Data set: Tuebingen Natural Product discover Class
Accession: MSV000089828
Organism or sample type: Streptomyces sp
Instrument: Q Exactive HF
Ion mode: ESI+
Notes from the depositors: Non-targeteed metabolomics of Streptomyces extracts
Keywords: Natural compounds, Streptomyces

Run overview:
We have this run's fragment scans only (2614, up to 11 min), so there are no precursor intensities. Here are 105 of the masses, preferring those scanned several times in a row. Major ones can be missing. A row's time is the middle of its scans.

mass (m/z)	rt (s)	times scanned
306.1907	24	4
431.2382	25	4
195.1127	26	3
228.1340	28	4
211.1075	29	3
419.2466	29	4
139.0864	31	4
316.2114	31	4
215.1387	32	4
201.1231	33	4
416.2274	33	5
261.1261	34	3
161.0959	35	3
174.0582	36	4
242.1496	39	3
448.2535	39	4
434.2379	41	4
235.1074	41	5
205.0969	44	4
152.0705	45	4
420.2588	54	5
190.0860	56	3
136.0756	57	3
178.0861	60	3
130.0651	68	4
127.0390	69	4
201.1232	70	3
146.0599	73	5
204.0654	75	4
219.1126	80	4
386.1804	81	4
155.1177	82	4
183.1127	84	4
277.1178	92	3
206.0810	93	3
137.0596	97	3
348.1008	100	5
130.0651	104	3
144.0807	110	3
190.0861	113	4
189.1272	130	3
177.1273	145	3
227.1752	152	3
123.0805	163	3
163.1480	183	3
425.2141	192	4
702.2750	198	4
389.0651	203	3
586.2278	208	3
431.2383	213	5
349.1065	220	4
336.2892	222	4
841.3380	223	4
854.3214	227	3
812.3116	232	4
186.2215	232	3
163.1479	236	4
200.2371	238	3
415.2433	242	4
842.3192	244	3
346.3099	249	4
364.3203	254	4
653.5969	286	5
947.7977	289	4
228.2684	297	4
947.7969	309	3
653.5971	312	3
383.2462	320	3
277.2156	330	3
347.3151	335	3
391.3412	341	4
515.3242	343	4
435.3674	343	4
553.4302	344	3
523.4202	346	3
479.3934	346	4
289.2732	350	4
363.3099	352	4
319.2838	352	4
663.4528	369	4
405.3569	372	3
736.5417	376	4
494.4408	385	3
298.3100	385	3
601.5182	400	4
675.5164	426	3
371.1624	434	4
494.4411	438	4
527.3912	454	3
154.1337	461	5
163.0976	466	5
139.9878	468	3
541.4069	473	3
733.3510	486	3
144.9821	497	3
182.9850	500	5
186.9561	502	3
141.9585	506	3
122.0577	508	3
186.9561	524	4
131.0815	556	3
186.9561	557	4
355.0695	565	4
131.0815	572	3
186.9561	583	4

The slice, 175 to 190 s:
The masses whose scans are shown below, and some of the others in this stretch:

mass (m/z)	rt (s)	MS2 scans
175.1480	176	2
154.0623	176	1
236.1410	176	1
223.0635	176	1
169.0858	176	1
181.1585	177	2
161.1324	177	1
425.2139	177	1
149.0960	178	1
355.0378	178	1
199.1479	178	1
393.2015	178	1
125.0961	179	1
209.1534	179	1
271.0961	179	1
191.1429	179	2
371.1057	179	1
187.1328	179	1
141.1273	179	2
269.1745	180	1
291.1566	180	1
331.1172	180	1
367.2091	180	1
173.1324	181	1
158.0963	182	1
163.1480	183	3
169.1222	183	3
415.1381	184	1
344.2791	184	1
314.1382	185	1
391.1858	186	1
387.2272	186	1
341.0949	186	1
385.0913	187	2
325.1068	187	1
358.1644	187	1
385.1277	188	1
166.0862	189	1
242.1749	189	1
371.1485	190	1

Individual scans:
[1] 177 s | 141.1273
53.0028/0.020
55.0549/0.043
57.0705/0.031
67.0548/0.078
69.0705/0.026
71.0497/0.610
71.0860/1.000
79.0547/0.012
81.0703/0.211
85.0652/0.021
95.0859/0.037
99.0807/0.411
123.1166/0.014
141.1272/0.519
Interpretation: Ion formula C9H17O+; adduct and structure open. May be an in-source fragment. Estimated probability 1.00.
Peak formulas, by exact mass:
- 141.1272 precursor
- 99.0807 C6H11O+
- 81.0703 C6H9+
- 71.0860 C5H11+
- 71.0497 C4H7O+
- 67.0548 C5H7+
- 55.0549 C4H7+

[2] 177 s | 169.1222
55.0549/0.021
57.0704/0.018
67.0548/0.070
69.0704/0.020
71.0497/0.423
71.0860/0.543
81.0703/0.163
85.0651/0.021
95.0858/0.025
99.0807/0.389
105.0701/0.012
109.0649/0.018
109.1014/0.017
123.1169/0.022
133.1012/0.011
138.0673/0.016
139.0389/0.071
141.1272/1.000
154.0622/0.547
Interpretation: Ion formula C10H17O2+; adduct and structure open. Estimated probability 1.00.
Peak formulas, by exact mass:
- 141.1272 C9H17O+
- 99.0807 C6H11O+
- 81.0703 C6H9+
- 71.0860 C5H11+
- 71.0497 C4H7O+
- 67.0548 C5H7+

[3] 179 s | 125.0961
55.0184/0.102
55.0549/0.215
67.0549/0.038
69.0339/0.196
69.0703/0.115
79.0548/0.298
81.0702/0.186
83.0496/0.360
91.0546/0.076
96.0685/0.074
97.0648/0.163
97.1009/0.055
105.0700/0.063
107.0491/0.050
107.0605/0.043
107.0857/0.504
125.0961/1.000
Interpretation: Ion formula C8H13O+; adduct and structure open. Estimated probability 0.99.
Peak formulas, by exact mass:
- 125.0961 precursor
- 107.0857 C8H11+
- 97.1009 C7H13+
- 97.0648 C6H9O+
- 91.0546 C7H7+
- 83.0496 C5H7O+
- 81.0702 C6H9+
- 79.0548 C6H7+
- 69.0703 C5H9+
- 69.0339 C4H5O+
- 67.0549 C5H7+
- 55.0549 C4H7+
- 55.0184 C3H3O+

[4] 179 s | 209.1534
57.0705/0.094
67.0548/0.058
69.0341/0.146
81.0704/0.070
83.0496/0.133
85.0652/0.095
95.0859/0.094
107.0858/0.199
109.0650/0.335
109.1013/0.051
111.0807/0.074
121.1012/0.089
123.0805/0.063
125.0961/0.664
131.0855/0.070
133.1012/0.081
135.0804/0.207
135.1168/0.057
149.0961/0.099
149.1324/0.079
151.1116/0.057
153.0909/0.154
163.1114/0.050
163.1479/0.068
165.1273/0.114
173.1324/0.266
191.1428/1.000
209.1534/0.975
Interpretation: Ion formula C13H21O2+; adduct and structure open. Estimated probability 1.00.
Peak formulas, by exact mass:
- 209.1534 precursor
- 191.1428 C13H19O+
- 173.1324 C13H17+
- 165.1273 C11H17O+
- 163.1479 C12H19+
- 163.1114 C11H15O+
- 153.0909 C9H13O2+
- 151.1116 C10H15O+
- 149.1324 C11H17+
- 149.0961 C10H13O+
- 135.1168 C10H15+
- 135.0804 C9H11O+
- 133.1012 C10H13+
- 131.0855 C10H11+
- 125.0961 C8H13O+
- 123.0805 C8H11O+
- 121.1012 C9H13+
- 111.0807 C7H11O+
- 109.1013 C8H13+
- 109.0650 C7H9O+
- 107.0858 C8H11+
- 95.0859 C7H11+
- 85.0652 C5H9O+
- 83.0496 C5H7O+
- 81.0704 C6H9+
- 69.0341 C4H5O+
- 67.0548 C5H7+
- 57.0705 C4H9+

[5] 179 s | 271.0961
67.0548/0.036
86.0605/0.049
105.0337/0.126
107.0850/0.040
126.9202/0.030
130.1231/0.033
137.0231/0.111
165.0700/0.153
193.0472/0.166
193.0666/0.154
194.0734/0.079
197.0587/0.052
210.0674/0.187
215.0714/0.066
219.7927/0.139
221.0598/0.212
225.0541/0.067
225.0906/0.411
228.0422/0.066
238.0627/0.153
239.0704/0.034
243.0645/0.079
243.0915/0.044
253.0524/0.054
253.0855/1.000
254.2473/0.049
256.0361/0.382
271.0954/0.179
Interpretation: Likely formula C16H14O4 ([M+H]+, ion C16H15O4+). Estimated probability 0.80.
Peak formulas, by exact mass:
- 271.0954 precursor
- 253.0855 C16H13O3+
- 243.0645 C14H11O4+
- 238.0627 C15H10O3+•
- 225.0906 C15H13O2+
- 225.0541 C14H9O3+
- 221.0598 C15H9O2+
- 215.0714 C13H11O3+
- 210.0674 C14H10O2+•
- 165.0700 C13H9+
- 137.0231 C7H5O3+
- 107.0850 C8H11+
- 105.0337 C7H5O+

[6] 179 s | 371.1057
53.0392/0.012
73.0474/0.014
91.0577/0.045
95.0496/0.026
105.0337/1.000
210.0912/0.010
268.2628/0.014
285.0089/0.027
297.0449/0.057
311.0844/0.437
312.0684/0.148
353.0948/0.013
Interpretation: Tentative composition C19H19N2O4S+. Estimated probability 0.53.
Peak formulas, by exact mass:
- 312.0684 C17H14NO3S+
- 311.0844 C17H15N2O2S+
- 105.0337 C7H5O+
- 91.0577 C4H11S+

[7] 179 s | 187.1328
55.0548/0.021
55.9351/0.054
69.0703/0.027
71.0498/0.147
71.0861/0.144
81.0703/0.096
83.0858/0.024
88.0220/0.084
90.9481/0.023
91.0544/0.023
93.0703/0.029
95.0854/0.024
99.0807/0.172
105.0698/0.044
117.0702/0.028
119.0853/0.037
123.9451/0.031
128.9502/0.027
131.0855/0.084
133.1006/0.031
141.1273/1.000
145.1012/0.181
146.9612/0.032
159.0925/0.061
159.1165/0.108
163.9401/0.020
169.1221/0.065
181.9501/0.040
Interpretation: Ion formula C10H19O3+; adduct and structure open. A better scan would help confirm this. Estimated probability 0.96.
Peak formulas, by exact mass:
- 169.1221 C10H17O2+
- 141.1273 C9H17O+
- 105.0698 C8H9+
- 99.0807 C6H11O+
- 81.0703 C6H9+
- 71.0861 C5H11+
- 71.0498 C4H7O+

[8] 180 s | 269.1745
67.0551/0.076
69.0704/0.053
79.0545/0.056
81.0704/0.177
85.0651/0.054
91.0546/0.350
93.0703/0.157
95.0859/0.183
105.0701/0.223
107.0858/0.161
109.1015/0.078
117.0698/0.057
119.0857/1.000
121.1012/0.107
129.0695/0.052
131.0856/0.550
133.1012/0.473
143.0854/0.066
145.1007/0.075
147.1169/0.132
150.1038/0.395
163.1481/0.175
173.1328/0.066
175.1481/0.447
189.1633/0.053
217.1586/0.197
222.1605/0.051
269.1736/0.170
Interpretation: Ion formula C15H25O4+; adduct and structure open. Estimated probability 0.99.
Peak formulas, by exact mass:
- 269.1736 precursor
- 189.1633 C14H21+
- 175.1481 C13H19+
- 173.1328 C13H17+
- 163.1481 C12H19+
- 150.1038 C10H14O+•
- 147.1169 C11H15+
- 145.1007 C11H13+
- 143.0854 C11H11+
- 133.1012 C10H13+
- 131.0856 C10H11+
- 129.0695 C10H9+
- 121.1012 C9H13+
- 119.0857 C9H11+
- 117.0698 C9H9+
- 109.1015 C8H13+
- 107.0858 C8H11+
- 105.0701 C8H9+
- 95.0859 C7H11+
- 93.0703 C7H9+
- 91.0546 C7H7+
- 85.0651 C5H9O+
- 81.0704 C6H9+
- 79.0545 C6H7+
- 69.0704 C5H9+
- 67.0551 C5H7+

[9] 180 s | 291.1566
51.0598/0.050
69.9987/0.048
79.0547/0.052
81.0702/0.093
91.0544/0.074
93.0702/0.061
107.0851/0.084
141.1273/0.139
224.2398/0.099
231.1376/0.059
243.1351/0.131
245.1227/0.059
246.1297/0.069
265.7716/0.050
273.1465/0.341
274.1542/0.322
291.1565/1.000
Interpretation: Tentative composition C15H24NaO4+. Estimated probability 0.74.
Peak formulas, by exact mass:
- 291.1565 precursor
- 274.1542 C15H23NaO3+•
- 273.1465 C15H22NaO3+
- 243.1351 C14H20NaO2+
- 231.1376 C15H19O2+
- 141.1273 C9H17O+
- 107.0851 C8H11+
- 93.0702 C7H9+
- 91.0544 C7H7+
- 81.0702 C6H9+
- 79.0547 C6H7+

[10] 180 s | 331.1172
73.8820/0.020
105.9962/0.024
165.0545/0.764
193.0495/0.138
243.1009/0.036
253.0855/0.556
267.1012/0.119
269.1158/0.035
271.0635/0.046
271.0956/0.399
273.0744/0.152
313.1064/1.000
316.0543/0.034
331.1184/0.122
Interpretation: Ion formula C18H19O6+; adduct and structure open. Estimated probability 1.00.
Peak formulas, by exact mass:
- 331.1184 precursor
- 267.1012 C17H15O3+
- 253.0855 C16H13O3+
- 193.0495 C10H9O4+
- 165.0545 C9H9O3+

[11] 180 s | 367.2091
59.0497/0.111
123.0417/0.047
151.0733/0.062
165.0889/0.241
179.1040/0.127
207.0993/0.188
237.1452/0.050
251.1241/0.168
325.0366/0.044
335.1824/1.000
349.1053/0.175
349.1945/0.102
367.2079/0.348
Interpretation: Likely formula C18H32O6 ([M+Na]+, ion C18H32NaO6+). Estimated probability 0.95.
Peak formulas, by exact mass:
- 367.2079 precursor
- 335.1824 C17H28NaO5+
- 207.0993 C10H16NaO3+
- 179.1040 C9H16NaO2+
- 165.0889 C8H14NaO2+
- 151.0733 C7H12NaO2+
- 123.0417 C5H8NaO2+
- 59.0497 C3H7O+

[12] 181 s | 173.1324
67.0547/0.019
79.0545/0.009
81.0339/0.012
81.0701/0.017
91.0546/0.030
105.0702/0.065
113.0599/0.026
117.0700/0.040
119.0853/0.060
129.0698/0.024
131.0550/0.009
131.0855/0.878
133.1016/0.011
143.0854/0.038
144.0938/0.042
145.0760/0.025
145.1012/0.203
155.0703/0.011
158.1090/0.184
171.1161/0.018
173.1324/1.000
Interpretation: Ion formula C13H17+; adduct and structure open. Estimated probability 1.00.
Peak formulas, by exact mass:
- 173.1324 precursor
- 158.1090 C12H14+•
- 145.1012 C11H13+
- 143.0854 C11H11+
- 131.0855 C10H11+
- 119.0853 C9H11+
- 117.0700 C9H9+
- 105.0702 C8H9+

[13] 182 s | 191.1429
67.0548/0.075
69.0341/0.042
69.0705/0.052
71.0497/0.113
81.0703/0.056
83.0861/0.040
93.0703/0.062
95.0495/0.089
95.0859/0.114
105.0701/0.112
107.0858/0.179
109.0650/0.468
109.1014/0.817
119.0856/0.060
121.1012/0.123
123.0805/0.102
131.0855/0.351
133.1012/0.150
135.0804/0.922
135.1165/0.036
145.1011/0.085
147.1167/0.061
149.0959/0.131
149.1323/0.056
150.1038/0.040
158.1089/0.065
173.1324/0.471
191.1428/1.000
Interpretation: Ion formula C13H19O+; adduct and structure open. Estimated probability 1.00.
Peak formulas, by exact mass:
- 191.1428 precursor
- 173.1324 C13H17+
- 149.1323 C11H17+
- 149.0959 C10H13O+
- 147.1167 C11H15+
- 145.1011 C11H13+
- 135.0804 C9H11O+
- 133.1012 C10H13+
- 131.0855 C10H11+
- 123.0805 C8H11O+
- 121.1012 C9H13+
- 119.0856 C9H11+
- 109.1014 C8H13+
- 109.0650 C7H9O+
- 107.0858 C8H11+
- 105.0701 C8H9+
- 95.0859 C7H11+
- 95.0495 C6H7O+
- 93.0703 C7H9+
- 83.0861 C6H11+
- 81.0703 C6H9+
- 71.0497 C4H7O+
- 69.0705 C5H9+
- 69.0341 C4H5O+
- 67.0548 C5H7+

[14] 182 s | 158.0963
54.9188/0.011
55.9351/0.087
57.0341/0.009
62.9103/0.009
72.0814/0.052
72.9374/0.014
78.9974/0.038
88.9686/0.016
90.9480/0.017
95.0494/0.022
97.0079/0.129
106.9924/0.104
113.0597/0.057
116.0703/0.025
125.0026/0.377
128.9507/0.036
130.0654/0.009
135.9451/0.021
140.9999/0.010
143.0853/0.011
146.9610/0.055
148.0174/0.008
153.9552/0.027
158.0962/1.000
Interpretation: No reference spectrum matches. No confident formula.

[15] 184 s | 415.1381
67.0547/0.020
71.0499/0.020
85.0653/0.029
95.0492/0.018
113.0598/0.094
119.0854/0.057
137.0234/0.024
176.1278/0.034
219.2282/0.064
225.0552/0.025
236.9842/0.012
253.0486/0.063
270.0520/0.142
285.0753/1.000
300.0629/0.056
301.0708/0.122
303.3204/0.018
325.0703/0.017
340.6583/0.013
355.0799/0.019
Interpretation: Likely formula C22H22O8 ([M+H]+, ion C22H23O8+). Estimated probability 0.84.
Peak formulas, by exact mass:
- 301.0708 C16H13O6+
- 285.0753 C16H13O5+
- 270.0520 C15H10O5+•
- 119.0854 C9H11+
- 113.0598 C6H9O2+

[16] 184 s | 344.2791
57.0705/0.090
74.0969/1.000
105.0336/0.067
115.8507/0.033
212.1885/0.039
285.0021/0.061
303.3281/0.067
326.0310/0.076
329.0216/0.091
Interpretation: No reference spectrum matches. Candidate ion formulas, none certain: C19H38NO4+ 0.72. Under C19H38NO4+: fragment formulas: 105.0336 C7H5O+, 74.0969 C4H12N+, 57.0705 C4H9+.

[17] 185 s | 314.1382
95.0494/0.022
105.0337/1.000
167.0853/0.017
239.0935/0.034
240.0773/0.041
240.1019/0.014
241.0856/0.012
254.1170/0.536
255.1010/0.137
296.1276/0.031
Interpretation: Likely formula C18H19NO4 ([M+H]+, ion C18H20NO4+). Estimated probability 0.85.
Peak formulas, by exact mass:
- 255.1010 C16H15O3+
- 254.1170 C16H16NO2+
- 105.0337 C7H5O+

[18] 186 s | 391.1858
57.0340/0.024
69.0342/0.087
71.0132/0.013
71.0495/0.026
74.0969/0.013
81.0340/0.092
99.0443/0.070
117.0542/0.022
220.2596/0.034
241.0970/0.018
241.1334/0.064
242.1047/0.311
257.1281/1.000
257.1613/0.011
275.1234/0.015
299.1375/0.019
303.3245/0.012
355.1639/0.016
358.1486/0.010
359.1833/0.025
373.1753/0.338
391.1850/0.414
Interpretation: Likely formula C20H26N2O6 ([M+H]+, ion C20H27N2O6+). Estimated probability 0.77.
Peak formulas, by exact mass:
- 391.1850 precursor
- 373.1753 C20H25N2O5+
- 257.1281 C15H17N2O2+
- 242.1047 C14H14N2O2+•
- 241.1334 C15H17N2O+
- 99.0443 C5H7O2+
- 81.0340 C5H5O+
- 69.0342 C4H5O+

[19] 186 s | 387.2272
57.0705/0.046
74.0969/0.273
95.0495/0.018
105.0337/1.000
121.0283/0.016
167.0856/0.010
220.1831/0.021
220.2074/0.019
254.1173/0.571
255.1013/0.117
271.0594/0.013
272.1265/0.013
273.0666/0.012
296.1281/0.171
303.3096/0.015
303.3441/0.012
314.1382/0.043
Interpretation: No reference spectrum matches. Candidate ion formulas, none certain: C22H31N2O4+ 0.89. The first would be C22H30N2O4 as [M+H]+. Under C22H31N2O4+: fragment formulas: 314.1382 C18H20NO4+, 255.1013 C16H15O3+, 254.1173 C16H16NO2+, 105.0337 C7H5O+, 74.0969 C4H12N+, 57.0705 C4H9+.

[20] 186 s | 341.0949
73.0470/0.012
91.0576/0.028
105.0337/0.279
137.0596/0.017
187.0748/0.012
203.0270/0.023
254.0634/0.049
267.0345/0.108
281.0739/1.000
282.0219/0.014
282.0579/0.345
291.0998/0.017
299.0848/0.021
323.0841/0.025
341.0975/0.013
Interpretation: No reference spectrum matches. Candidate ion formulas, none certain: C18H17N2O3S+ 0.87. The first would be C18H16N2O3S as [M+H]+. Under C18H17N2O3S+: assigned ions: 282.0579 C16H12NO2S+, 281.0739 C16H13N2OS+, 254.0634 C15H12NOS+, 105.0337 C7H5O+. Losses from the precursor: C2H4O2 to 281.0739.

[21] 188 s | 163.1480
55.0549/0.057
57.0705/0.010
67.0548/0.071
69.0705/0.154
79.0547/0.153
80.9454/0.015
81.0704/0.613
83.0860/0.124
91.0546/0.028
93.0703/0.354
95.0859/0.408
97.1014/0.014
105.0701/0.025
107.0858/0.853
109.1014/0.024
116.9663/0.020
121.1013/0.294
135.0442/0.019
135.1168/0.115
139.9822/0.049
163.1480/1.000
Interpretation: Ion formula C12H19+; adduct and structure open. Estimated probability 1.00.
Peak formulas, by exact mass:
- 163.1480 precursor
- 135.1168 C10H15+
- 121.1013 C9H13+
- 107.0858 C8H11+
- 95.0859 C7H11+
- 93.0703 C7H9+
- 83.0860 C6H11+
- 81.0704 C6H9+
- 79.0547 C6H7+
- 69.0705 C5H9+
- 67.0548 C5H7+
- 55.0549 C4H7+

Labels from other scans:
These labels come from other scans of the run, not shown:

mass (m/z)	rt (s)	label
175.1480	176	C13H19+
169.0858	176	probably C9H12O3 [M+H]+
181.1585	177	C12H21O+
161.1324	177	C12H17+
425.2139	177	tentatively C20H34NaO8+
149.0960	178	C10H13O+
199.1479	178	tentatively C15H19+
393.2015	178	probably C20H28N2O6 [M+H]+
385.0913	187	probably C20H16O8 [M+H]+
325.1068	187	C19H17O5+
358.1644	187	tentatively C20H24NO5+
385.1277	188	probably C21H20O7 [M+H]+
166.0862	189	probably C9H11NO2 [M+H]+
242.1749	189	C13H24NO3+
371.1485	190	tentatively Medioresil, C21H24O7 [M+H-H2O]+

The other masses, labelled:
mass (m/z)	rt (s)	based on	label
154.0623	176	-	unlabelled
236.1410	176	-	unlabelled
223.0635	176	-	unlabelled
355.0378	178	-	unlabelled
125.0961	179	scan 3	C8H13O+
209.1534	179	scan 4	C13H21O2+
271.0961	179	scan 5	probably C16H14O4 [M+H]+
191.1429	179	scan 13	C13H19O+
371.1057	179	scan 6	tentatively C19H19N2O4S+
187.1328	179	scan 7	probably C10H19O3+
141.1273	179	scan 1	C9H17O+
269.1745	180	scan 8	C15H25O4+
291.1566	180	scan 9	tentatively C15H24NaO4+
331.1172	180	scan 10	C18H19O6+
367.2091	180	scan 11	probably C18H32O6 [M+Na]+
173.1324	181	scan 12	C13H17+
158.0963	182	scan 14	unlabelled
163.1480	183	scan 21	C12H19+
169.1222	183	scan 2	C10H17O2+
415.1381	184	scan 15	probably C22H22O8 [M+H]+
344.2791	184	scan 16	unlabelled
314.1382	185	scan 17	probably C18H19NO4 [M+H]+
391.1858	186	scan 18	probably C20H26N2O6 [M+H]+
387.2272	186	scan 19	unlabelled
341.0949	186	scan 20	unlabelled